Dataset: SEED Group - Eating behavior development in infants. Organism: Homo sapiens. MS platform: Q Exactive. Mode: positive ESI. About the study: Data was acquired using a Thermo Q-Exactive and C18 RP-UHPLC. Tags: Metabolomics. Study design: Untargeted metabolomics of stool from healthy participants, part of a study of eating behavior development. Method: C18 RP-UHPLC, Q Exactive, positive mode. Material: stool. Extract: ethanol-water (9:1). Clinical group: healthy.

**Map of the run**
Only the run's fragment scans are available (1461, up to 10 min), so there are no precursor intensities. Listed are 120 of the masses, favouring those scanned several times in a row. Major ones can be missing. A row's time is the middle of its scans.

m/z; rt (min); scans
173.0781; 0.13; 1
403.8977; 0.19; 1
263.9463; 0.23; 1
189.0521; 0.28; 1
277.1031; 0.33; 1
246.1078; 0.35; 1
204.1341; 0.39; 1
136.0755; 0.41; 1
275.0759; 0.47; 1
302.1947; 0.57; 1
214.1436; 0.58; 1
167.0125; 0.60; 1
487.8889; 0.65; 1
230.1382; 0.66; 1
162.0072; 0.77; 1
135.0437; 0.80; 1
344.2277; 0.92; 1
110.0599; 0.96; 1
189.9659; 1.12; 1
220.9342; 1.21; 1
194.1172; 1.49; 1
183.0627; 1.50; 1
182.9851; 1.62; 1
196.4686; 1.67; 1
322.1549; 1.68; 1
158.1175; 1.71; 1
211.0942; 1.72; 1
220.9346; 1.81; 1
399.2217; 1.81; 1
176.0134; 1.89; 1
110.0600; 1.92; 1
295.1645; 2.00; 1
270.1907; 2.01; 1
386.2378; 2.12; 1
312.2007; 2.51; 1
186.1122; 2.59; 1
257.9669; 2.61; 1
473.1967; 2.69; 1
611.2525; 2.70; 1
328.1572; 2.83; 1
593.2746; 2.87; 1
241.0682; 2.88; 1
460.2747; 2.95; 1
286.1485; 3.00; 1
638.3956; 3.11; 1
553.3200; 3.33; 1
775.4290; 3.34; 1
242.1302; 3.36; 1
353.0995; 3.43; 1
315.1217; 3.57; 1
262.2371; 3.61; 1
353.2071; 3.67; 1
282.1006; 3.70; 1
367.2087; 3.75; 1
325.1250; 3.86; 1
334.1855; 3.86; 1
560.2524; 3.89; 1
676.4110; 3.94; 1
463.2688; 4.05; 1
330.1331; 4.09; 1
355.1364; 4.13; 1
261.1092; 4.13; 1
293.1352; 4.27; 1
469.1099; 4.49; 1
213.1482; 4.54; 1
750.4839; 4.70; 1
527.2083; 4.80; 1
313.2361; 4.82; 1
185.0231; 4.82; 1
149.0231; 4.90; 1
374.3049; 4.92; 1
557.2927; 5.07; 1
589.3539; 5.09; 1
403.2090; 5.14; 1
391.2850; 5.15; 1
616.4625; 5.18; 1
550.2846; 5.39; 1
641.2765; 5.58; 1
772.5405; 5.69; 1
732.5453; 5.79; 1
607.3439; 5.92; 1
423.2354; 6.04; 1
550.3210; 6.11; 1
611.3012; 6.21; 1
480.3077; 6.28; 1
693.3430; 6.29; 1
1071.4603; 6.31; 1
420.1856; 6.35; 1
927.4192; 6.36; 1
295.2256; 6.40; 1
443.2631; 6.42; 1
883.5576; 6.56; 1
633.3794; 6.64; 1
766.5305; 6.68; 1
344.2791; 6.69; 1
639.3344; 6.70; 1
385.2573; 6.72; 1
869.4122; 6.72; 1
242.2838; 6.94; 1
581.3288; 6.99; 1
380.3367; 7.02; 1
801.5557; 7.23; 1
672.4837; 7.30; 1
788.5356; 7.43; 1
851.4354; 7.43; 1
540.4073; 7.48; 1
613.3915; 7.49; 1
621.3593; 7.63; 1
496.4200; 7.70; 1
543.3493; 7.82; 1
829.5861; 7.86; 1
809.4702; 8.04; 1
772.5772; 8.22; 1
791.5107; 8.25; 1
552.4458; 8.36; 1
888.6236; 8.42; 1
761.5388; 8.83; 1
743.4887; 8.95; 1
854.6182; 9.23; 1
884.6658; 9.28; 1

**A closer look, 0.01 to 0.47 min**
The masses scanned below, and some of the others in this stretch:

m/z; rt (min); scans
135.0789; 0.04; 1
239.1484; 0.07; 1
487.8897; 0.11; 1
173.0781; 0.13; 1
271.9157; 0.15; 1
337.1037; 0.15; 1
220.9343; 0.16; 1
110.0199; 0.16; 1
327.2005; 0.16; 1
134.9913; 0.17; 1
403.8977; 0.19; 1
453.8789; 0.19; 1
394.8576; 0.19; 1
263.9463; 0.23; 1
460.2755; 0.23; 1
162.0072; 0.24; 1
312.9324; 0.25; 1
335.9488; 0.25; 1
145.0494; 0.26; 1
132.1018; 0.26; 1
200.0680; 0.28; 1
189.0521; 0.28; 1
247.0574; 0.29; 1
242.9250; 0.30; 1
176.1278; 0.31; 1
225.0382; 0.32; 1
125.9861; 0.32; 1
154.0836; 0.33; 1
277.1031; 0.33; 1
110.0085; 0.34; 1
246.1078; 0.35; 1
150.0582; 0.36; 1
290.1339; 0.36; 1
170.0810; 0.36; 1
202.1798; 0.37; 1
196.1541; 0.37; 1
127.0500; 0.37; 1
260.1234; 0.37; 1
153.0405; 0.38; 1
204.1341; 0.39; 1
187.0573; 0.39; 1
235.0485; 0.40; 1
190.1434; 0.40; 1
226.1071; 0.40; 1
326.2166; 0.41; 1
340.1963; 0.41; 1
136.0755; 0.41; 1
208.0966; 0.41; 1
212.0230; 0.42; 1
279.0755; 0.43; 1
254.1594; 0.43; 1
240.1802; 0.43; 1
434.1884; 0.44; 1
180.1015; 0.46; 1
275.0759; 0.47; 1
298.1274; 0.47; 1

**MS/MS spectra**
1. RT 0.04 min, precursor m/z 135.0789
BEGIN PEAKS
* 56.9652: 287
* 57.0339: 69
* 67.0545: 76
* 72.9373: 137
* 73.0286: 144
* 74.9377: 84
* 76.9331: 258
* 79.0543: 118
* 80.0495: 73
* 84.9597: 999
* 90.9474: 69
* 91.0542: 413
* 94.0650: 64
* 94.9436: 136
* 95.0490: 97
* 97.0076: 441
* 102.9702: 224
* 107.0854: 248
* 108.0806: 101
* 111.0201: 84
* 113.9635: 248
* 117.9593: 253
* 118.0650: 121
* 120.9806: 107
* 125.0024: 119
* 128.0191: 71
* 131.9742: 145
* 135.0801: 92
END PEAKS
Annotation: Best ion formula, uncertain: C9H11O+. Some main peaks are unassigned, so the spectrum may be mixed.

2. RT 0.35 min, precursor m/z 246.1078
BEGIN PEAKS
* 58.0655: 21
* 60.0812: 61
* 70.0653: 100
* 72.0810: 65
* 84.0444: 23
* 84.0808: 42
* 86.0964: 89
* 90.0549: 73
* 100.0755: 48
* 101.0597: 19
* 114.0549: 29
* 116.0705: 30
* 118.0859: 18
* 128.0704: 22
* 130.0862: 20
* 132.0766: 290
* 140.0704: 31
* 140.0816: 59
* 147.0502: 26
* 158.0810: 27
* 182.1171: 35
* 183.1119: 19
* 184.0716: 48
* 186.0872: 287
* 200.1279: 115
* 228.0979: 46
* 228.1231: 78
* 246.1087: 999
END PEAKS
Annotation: The ion is C9H16N3O5+.
Assigned peaks:
- m/z 58.0655 C3H8N+
- m/z 60.0812 C3H10N+
- m/z 70.0653 C4H8N+
- m/z 72.0810 C4H10N+
- m/z 84.0444 C4H6NO+
- m/z 84.0808 C5H10N+
- m/z 86.0964 C5H12N+
- m/z 90.0549 C3H8NO2+
- m/z 100.0755 C5H10NO+
- m/z 101.0597 C5H9O2+
- m/z 114.0549 C5H8NO2+
- m/z 116.0705 C5H10NO2+
- m/z 118.0859 C5H12NO2+
- m/z 128.0704 C6H10NO2+
- m/z 130.0862 C6H12NO2+
- m/z 132.0766 C4H10N3O2+
- m/z 140.0704 C7H10NO2+
- m/z 140.0816 C6H10N3O+
- m/z 158.0810 C7H12NO3+ loss of C2H4N2O2
- m/z 184.0716 C7H10N3O3+ loss of C2H6O2
- m/z 186.0872 C7H12N3O3+ loss of C2H4O2
- m/z 228.0979 C9H14N3O4+ loss of H2O
- m/z 246.1087 C9H16N3O5+ precursor

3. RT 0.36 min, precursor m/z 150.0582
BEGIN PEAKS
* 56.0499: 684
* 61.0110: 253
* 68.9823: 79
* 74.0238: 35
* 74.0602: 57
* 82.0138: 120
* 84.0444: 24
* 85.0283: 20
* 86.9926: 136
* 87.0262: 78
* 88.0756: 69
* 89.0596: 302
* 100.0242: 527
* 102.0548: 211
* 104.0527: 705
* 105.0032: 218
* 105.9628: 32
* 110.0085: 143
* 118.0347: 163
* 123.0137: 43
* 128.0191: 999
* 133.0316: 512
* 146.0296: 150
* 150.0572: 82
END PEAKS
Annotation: The ion is C5H12NO2S+.
Assigned peaks:
- m/z 56.0499 C3H6N+ loss of C2H6O2S
- m/z 61.0110 C2H5S+ loss of C3H7NO2
- m/z 74.0602 C3H8NO+ loss of C2H4OS
- m/z 87.0262 C4H7S+ loss of CH5NO2
- m/z 88.0756 C4H10NO+ loss of CH2OS
- m/z 89.0596 C4H9O2+ loss of CH3NS
- m/z 102.0548 C4H8NO2+ loss of CH4S
- m/z 104.0527 C4H10NS+ loss of CH2O2
- m/z 133.0316 C5H9O2S+ loss of NH3
- m/z 150.0572 C5H12NO2S+ precursor

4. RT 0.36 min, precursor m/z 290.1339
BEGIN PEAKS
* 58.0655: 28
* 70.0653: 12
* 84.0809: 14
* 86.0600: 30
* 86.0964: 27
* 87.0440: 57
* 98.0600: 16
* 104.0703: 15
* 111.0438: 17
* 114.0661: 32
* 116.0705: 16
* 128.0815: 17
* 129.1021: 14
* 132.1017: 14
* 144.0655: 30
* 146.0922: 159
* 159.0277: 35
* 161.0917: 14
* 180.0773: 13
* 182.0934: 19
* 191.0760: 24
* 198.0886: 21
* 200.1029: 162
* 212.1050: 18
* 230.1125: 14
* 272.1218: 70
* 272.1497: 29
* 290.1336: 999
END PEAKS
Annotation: The ion is C11H20N3O6+.
Assigned peaks:
- m/z 58.0655 C3H8N+
- m/z 70.0653 C4H8N+
- m/z 84.0809 C5H10N+
- m/z 86.0600 C4H8NO+
- m/z 86.0964 C5H12N+
- m/z 87.0440 C4H7O2+
- m/z 98.0600 C5H8NO+
- m/z 104.0703 C4H10NO2+
- m/z 111.0438 C6H7O2+
- m/z 114.0661 C4H8N3O+
- m/z 116.0705 C5H10NO2+
- m/z 128.0815 C5H10N3O+
- m/z 129.1021 C6H13N2O+
- m/z 132.1017 C6H14NO2+
- m/z 144.0655 C6H10NO3+
- m/z 146.0922 C5H12N3O2+
- m/z 161.0917 C6H13N2O3+
- m/z 180.0773 C8H10N3O2+
- m/z 182.0934 C10H14O3+•
- m/z 198.0886 C10H14O4+•
- m/z 200.1029 C8H14N3O3+ loss of C3H6O3
- m/z 230.1125 C9H16N3O4+ loss of C2H4O2
- m/z 290.1336 C11H20N3O6+ precursor

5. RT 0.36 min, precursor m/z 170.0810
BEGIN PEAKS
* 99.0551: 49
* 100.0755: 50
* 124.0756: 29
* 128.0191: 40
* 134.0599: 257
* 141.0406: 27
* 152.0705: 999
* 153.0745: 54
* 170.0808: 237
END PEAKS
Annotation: [M+H]+ of C8H11NO3, probably pyridoxine, Cc1ncc(CO)c(CO)c1O. Class: Pyridines and derivatives.
Assigned peaks:
- m/z 100.0755 C5H10NO+ loss of C3H2O2
- m/z 134.0599 C8H8NO+ loss of 2 H2O
- m/z 152.0705 C8H10NO2+ loss of H2O
- m/z 170.0808 C8H12NO3+ precursor
Possible structures for C8H11NO3 [M+H]+ (probability):
- pyridoxine, Cc1ncc(CO)c(CO)c1O (78%)
- none of these (22%)

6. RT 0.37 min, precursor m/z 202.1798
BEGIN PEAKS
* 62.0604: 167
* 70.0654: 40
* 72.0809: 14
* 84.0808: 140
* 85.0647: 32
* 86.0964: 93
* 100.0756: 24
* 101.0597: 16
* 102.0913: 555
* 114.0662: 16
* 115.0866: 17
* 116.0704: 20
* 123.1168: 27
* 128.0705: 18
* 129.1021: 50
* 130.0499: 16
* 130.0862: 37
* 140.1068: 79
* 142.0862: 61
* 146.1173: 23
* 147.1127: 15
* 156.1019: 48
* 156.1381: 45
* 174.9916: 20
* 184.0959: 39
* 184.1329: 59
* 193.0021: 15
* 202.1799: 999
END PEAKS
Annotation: [M+H]+ of C11H23NO2; best candidate, uncertain: 4-Hydroxy-1-(2-hydroxyethyl)-2,2,6,6-tetramethylpiperidine, CC1(C)CC(O)CC(C)(C)N1CCO.
Assigned peaks:
- m/z 62.0604 C2H8NO+
- m/z 70.0654 C4H8N+
- m/z 84.0808 C5H10N+
- m/z 85.0647 C5H9O+
- m/z 86.0964 C5H12N+
- m/z 100.0756 C5H10NO+
- m/z 102.0913 C5H12NO+
- m/z 123.1168 C9H15+
- m/z 130.0862 C6H12NO2+ loss of C5H12
- m/z 140.1068 C8H14NO+
- m/z 146.1173 C7H16NO2+ loss of C4H8
- m/z 156.1381 C9H18NO+ loss of C2H6O
- m/z 202.1799 C11H24NO2+ precursor
Possible structures for C11H23NO2 [M+H]+ (probability):
- 4-Hydroxy-1-(2-hydroxyethyl)-2,2,6,6-tetramethylpiperidine, CC1(C)CC(O)CC(C)(C)N1CCO (50%)
- 1-(2-hydroxyethyl)-2,2,5,5-tetramethylpiperidin-4-ol, CC1(C)CN(CCO)C(C)(C)CC1O (8%)
- 2,2-diethyl-1-hydroxy-6,6-dimethylpiperidin-4-ol, CCC1(CC)CC(O)CC(C)(C)N1O (4%)
- 1-(2-hydroxyethyl)-2,2,5,6-tetramethylpiperidin-4-ol, CC1C(O)CC(C)(C)N(CCO)C1C (4%)
- none of these (34%)

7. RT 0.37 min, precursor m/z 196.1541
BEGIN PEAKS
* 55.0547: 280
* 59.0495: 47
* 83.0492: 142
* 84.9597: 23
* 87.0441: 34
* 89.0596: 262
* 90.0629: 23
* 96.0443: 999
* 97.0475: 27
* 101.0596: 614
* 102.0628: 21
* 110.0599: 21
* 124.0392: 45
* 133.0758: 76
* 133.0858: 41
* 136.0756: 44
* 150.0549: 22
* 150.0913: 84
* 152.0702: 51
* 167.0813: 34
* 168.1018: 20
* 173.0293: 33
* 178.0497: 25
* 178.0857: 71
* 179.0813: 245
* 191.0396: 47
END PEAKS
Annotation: C8H22NO4+; most likely C8H18O4 as [M+NH4]+. No structure assigned.
Assigned peaks:
- m/z 55.0547 C4H7+
- m/z 59.0495 C3H7O+
- m/z 83.0492 C5H7O+
- m/z 89.0596 C4H9O2+
- m/z 101.0596 C5H9O2+

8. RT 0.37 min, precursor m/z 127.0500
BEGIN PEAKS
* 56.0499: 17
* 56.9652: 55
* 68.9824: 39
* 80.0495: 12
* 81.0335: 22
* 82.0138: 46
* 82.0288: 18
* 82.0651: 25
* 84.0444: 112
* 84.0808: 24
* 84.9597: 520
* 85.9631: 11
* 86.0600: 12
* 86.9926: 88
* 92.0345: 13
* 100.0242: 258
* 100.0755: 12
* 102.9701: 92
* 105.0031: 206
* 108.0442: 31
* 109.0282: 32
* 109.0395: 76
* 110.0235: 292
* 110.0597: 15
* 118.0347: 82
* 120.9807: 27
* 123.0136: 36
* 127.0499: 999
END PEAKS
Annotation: [M+H]+ of C5H6N2O2, probably Thymine, Cc1cnc(O)nc1O.

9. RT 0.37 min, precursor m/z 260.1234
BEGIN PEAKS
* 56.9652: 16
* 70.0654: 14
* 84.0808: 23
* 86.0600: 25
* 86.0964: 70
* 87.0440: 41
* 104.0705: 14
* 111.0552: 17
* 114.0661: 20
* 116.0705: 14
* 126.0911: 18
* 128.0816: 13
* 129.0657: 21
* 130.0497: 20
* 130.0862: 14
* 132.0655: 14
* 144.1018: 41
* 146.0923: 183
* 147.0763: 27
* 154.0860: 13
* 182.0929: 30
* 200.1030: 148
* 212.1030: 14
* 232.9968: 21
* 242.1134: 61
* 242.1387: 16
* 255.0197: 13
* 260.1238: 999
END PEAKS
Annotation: The ion is C10H18N3O5+.
Assigned peaks:
- m/z 70.0654 C4H8N+
- m/z 84.0808 C5H10N+
- m/z 86.0600 C4H8NO+
- m/z 86.0964 C5H12N+
- m/z 87.0440 C4H7O2+
- m/z 104.0705 C4H10NO2+
- m/z 111.0552 C5H7N2O+
- m/z 114.0661 C4H8N3O+
- m/z 116.0705 C5H10NO2+
- m/z 126.0911 C7H12NO+
- m/z 128.0816 C5H10N3O+
- m/z 129.0657 C5H9N2O2+
- m/z 130.0497 C5H8NO3+
- m/z 130.0862 C6H12NO2+
- m/z 132.0655 C5H10NO3+
- m/z 144.1018 C7H14NO2+
- m/z 146.0923 C5H12N3O2+
- m/z 147.0763 C5H11N2O3+
- m/z 154.0860 C8H12NO2+
- m/z 182.0929 C8H12N3O2+ loss of C2H6O3
- m/z 200.1030 C8H14N3O3+ loss of C2H4O2
- m/z 212.1030 C9H14N3O3+ loss of CH4O2
- m/z 242.1134 C10H16N3O4+ loss of H2O
- m/z 260.1238 C10H18N3O5+ precursor

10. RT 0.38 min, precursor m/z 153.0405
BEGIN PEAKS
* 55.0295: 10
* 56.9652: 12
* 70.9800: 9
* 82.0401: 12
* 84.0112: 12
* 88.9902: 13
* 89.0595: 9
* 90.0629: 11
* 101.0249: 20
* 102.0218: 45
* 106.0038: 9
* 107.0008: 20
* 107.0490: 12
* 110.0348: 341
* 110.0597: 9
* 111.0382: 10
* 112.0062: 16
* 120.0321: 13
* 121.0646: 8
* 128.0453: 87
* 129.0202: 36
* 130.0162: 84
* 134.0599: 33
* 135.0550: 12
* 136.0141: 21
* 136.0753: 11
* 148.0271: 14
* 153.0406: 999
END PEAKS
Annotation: C5H5N4O2+; most likely C5H4N4O2 as [M+H]+. No structure assigned.
Assigned peaks:
- m/z 110.0348 C4H4N3O+ loss of HNCO
- m/z 153.0406 C5H5N4O2+ precursor
Possible structures for C5H4N4O2 [M+H]+ (probability):
- Oxypurinol, O=c1nc2[nH][nH]cc-2c(=O)[nH]1 (10%)
- 6H-imidazo[1,2-a][1,3,5]triazine-2,4-dione, O=c1nc2n(c(=O)[nH]1)CC=N2 (4%)
- none of these (86%)

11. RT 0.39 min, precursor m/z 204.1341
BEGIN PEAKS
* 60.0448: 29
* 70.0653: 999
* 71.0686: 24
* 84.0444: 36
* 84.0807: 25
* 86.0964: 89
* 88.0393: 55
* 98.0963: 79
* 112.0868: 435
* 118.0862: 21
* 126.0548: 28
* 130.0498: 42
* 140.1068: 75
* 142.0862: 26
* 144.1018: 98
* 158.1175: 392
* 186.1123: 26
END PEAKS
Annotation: The ion is C8H18N3O3+.
Assigned peaks:
- m/z 70.0653 C4H8N+
- m/z 86.0964 C5H12N+
- m/z 88.0393 C3H6NO2+
- m/z 98.0963 C6H12N+
- m/z 112.0868 C5H10N3+ loss of C3H8O3
- m/z 130.0498 C5H8NO3+ loss of C3H10N2
- m/z 144.1018 C7H14NO2+ loss of CH4N2O

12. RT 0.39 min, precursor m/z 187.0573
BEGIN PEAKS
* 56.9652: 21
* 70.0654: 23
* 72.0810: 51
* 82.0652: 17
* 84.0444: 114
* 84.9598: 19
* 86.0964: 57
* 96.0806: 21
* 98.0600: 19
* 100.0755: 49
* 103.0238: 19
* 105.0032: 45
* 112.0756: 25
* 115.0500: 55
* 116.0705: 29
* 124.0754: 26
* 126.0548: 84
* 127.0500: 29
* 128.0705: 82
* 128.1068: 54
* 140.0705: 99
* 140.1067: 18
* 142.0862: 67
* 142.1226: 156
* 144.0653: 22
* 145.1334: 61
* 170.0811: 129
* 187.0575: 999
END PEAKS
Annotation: Low-mass fragments fit 127.0500 C5H7N2O2+, 115.0500 C4H7N2O2+, 84.0444 C4H6NO+, 82.0652 C5H8N+. Commonly read as 84.0444 (glutamate or glutamine fragment), though other structures fit. Formula: undetermined. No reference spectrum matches.

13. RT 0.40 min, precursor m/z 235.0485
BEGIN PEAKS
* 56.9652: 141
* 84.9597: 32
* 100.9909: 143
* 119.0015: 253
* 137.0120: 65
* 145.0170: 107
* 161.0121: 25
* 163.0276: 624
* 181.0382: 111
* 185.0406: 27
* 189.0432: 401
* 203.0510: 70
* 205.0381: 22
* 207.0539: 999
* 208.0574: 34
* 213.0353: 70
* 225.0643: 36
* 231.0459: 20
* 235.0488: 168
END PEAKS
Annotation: Likely metal adduct ion.

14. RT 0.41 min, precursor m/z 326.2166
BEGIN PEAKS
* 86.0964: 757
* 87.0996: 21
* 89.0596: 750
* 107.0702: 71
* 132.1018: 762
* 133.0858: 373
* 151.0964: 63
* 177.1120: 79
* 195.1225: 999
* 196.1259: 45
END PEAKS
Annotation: Best ion formula, uncertain: C14H32NO7+. This ion alone may not settle the call.
Assigned peaks:
- m/z 86.0964 C5H12N+
- m/z 89.0596 C4H9O2+
- m/z 107.0702 C4H11O3+
- m/z 132.1018 C6H14NO2+
- m/z 151.0964 C6H15O4+
- m/z 177.1120 C8H17O4+
- m/z 195.1225 C8H19O5+

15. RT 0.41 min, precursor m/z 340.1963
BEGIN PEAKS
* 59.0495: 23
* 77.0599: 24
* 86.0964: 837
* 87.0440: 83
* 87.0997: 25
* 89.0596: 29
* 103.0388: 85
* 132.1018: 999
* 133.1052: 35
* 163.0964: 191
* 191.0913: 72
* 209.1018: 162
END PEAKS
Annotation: Best ion formula, uncertain: C14H30NO8+.
Assigned peaks:
- m/z 86.0964 C5H12N+
- m/z 87.0440 C4H7O2+
- m/z 103.0388 C4H7O3+
- m/z 132.1018 C6H14NO2+
- m/z 163.0964 C7H15O4+
- m/z 191.0913 C8H15O5+
- m/z 209.1018 C8H17O6+

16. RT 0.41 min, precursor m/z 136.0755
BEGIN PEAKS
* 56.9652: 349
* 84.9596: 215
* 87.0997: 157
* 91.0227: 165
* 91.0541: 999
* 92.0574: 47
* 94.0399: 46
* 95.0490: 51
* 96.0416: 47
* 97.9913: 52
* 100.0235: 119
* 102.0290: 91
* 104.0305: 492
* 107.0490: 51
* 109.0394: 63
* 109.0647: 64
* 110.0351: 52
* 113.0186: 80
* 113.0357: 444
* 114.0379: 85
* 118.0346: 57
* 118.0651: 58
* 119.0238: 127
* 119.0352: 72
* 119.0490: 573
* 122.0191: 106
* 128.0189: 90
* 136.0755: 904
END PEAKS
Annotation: The ion is C8H10NO+.

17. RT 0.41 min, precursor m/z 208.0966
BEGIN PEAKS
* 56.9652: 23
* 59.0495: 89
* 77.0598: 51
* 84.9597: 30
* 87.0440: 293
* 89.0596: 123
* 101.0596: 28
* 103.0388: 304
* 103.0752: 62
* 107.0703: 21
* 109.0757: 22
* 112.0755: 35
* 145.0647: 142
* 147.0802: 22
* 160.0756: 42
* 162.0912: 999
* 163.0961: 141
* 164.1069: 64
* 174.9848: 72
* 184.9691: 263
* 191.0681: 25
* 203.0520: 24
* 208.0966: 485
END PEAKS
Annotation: The ion is C11H14NO3+. Class: Tetrahydroisoquinolines.
Assigned peaks:
- m/z 59.0495 C3H7O+
- m/z 77.0598 C3H9O2+
- m/z 87.0440 C4H7O2+
- m/z 103.0388 C4H7O3+
- m/z 103.0752 C5H11O2+
- m/z 145.0647 C10H9O+ loss of CH5NO2
- m/z 160.0756 C10H10NO+ loss of CH4O2
- m/z 162.0912 C10H12NO+ loss of CH2O2
- m/z 164.1069 C10H14NO+ loss of CO2
- m/z 208.0966 C11H14NO3+ precursor

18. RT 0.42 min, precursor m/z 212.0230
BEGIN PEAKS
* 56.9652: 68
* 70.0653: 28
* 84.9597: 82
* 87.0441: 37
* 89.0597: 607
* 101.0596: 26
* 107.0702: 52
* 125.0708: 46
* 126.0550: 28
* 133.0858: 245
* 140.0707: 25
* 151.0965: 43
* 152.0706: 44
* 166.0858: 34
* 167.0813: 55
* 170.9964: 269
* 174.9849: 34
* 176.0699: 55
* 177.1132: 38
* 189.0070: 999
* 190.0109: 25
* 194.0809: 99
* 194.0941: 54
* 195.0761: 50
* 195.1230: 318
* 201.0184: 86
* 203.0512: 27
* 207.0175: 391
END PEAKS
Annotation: Likely metal adduct ion.

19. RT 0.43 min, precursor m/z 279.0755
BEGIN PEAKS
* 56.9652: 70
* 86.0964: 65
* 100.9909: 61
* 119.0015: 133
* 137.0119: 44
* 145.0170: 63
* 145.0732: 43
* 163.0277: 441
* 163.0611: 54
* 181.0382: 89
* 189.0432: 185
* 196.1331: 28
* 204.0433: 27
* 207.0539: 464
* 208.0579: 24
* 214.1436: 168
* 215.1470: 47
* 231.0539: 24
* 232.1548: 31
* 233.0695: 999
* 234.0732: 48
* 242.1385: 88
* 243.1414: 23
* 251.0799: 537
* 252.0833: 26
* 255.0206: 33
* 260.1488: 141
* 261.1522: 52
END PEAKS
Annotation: Neutral losses: CO to 251.0799, CH2O2 to 233.0695. Low-mass fragments fit 86.0964 C5H12N+. Ranked ion formulas (unconfirmed): C8H15N4O5S+, score 0.20. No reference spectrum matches.

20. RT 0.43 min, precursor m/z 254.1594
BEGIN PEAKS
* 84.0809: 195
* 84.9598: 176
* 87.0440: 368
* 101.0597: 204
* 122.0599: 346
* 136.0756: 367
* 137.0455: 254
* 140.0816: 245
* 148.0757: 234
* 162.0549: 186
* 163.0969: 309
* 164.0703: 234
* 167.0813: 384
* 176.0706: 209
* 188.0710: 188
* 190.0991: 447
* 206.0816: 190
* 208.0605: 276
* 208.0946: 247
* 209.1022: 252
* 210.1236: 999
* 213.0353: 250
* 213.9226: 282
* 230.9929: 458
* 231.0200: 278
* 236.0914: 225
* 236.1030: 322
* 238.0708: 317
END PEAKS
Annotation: C11H20N5O2+; most likely C11H19N5O2 as [M+H]+. No structure assigned. A better scan would help confirm this.
Assigned peaks:
- m/z 84.0809 C5H10N+
- m/z 87.0440 C4H7O2+
- m/z 101.0597 C5H9O2+
- m/z 122.0599 C7H8NO+
- m/z 136.0756 C8H10NO+
- m/z 137.0455 C5H5N4O+
- m/z 140.0816 C6H10N3O+
- m/z 148.0757 C9H10NO+
- m/z 163.0969 C8H11N4+ loss of C3H9NO2
- m/z 164.0703 C9H10NO2+ loss of C2H10N4
- m/z 167.0813 C8H11N2O2+ loss of C3H9N3
- m/z 208.0946 C9H12N4O2+•
- m/z 209.1022 C9H13N4O2+ loss of C2H7N
- m/z 210.1236 C10H16N3O2+ loss of CH4N2
Possible structures for C11H19N5O2 [M+H]+ (probability):
- Verpacamide A, NC(N)=NCCCC1NC(=O)C2CCCN2C1=O (36%)
- none of these (64%)

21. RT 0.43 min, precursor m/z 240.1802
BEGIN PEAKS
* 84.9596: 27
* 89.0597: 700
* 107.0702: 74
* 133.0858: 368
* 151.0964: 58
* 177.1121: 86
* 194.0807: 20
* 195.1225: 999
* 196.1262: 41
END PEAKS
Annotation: [M+NH4]+ of C10H22O5, probably 3,6,9,12-Tetraoxatetradecan-1-ol, CCOCCOCCOCCOCCO. Class: Organooxygen compounds.
Assigned peaks:
- m/z 89.0597 C4H9O2+
- m/z 107.0702 C4H11O3+ (*OCCOCCO)
- m/z 151.0964 C6H15O4+ (*OCCOCCOCCO)
- m/z 177.1121 C8H17O4+
- m/z 195.1225 C8H19O5+ loss of C2H7N
Possible structures for C10H22O5 [M+NH4]+ (probability):
- 3,6,9,12-Tetraoxatetradecan-1-ol, CCOCCOCCOCCOCCO (73%)
- none of these (27%)

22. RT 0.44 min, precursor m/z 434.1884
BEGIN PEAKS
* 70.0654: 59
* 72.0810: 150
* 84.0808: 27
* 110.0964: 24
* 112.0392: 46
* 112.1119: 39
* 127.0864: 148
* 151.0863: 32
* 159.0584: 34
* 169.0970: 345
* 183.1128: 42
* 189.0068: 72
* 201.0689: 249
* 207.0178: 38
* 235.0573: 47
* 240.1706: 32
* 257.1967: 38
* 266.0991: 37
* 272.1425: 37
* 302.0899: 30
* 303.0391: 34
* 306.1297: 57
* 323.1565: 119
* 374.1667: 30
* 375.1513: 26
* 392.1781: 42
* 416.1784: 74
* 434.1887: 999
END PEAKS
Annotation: C17H32N5O4S2+; most likely C17H31N5O4S2 as [M+H]+. No structure assigned. Class: Carboxylic acids and derivatives.
Assigned peaks:
- m/z 70.0654 C4H8N+
- m/z 72.0810 C4H10N+
- m/z 84.0808 C5H10N+
- m/z 110.0964 C7H12N+
- m/z 112.0392 C5H6NO2+
- m/z 112.1119 C7H14N+
- m/z 127.0864 C6H11N2O+
- m/z 151.0863 C8H11N2O+
- m/z 159.0584 C6H11N2OS+
- m/z 169.0970 C8H13N2O2+
- m/z 183.1128 C9H15N2O2+
- m/z 189.0068 C4H5N4O3S+
- m/z 240.1706 C12H22N3O2+
- m/z 257.1967 C12H25N4O2+
- m/z 266.0991 C9H20N3O2S2+
- m/z 272.1425 C12H22N3O2S+
- m/z 306.1297 C12H24N3O2S2+
- m/z 323.1565 C12H27N4O2S2+
- m/z 374.1667 C15H28N5O2S2+ loss of C2H4O2
- m/z 375.1513 C15H27N4O3S2+ loss of C2H5NO
- m/z 392.1781 C15H30N5O3S2+ loss of C2H2O
- m/z 416.1784 C17H30N5O3S2+ loss of H2O
- m/z 434.1887 C17H32N5O4S2+ precursor

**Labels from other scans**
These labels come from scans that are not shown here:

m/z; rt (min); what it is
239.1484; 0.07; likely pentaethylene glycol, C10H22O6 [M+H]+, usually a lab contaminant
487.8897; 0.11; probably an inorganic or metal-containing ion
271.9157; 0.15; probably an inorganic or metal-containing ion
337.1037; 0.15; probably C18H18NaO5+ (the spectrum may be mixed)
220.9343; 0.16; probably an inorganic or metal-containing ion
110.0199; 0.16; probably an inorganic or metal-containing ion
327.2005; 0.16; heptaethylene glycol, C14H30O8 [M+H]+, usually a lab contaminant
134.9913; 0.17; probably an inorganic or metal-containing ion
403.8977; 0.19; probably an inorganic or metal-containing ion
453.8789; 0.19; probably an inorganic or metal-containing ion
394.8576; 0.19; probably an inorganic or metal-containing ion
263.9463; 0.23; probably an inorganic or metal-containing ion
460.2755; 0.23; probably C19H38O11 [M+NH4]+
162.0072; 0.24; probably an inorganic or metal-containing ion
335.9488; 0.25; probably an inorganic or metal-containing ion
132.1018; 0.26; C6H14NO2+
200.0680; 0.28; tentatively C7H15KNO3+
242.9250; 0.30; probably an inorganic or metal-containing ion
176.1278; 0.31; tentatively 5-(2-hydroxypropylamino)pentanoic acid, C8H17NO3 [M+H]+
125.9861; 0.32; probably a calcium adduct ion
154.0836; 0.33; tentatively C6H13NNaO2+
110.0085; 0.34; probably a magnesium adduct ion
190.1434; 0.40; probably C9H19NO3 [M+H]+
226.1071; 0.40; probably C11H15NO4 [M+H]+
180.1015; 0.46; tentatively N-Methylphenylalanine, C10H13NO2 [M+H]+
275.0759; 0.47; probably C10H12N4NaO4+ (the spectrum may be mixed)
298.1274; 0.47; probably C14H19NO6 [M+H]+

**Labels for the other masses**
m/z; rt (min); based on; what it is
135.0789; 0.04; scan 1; tentatively C9H11O+ (the spectrum may be mixed)
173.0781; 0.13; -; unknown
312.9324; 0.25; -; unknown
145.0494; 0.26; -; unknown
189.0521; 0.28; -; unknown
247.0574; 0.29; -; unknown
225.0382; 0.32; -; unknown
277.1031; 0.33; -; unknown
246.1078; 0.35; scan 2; C9H16N3O5+
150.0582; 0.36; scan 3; C5H12NO2S+
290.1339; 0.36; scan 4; C11H20N3O6+
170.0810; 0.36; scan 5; likely pyridoxine, C8H11NO3 [M+H]+
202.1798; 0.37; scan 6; tentatively 4-Hydroxy-1-(2-hydroxyethyl)-2,2,6,6-tetramethylpiperidine, C11H23NO2 [M+H]+, usually a lab contaminant
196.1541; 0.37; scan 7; probably C8H18O4 [M+NH4]+
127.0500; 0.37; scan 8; likely Thymine, C5H6N2O2 [M+H]+
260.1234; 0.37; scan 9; C10H18N3O5+
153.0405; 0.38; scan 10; probably C5H4N4O2 [M+H]+
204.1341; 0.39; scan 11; C8H18N3O3+
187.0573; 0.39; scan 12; unknown
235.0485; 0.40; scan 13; probably a metal adduct ion
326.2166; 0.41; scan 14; tentatively C14H32NO7+
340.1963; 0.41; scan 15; tentatively C14H30NO8+
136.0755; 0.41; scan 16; probably C8H10NO+
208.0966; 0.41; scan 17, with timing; probably [M+H-H2O]+ of the molecule that gives 226.1071 (C11H15NO4)
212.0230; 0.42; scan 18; probably a metal adduct ion
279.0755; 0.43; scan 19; unknown
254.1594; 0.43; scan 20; probably C11H19N5O2 [M+H]+
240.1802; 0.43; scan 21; likely 3,6,9,12-Tetraoxatetradecan-1-ol, C10H22O5 [M+NH4]+, usually a lab contaminant
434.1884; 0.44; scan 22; probably C17H31N5O4S2 [M+H]+

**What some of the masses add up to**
- At 0.40 min, 2 masses probably come from one molecule, C11H15NO4: 226.1071 [M+H]+ and 208.0966 [M+H-H2O]+.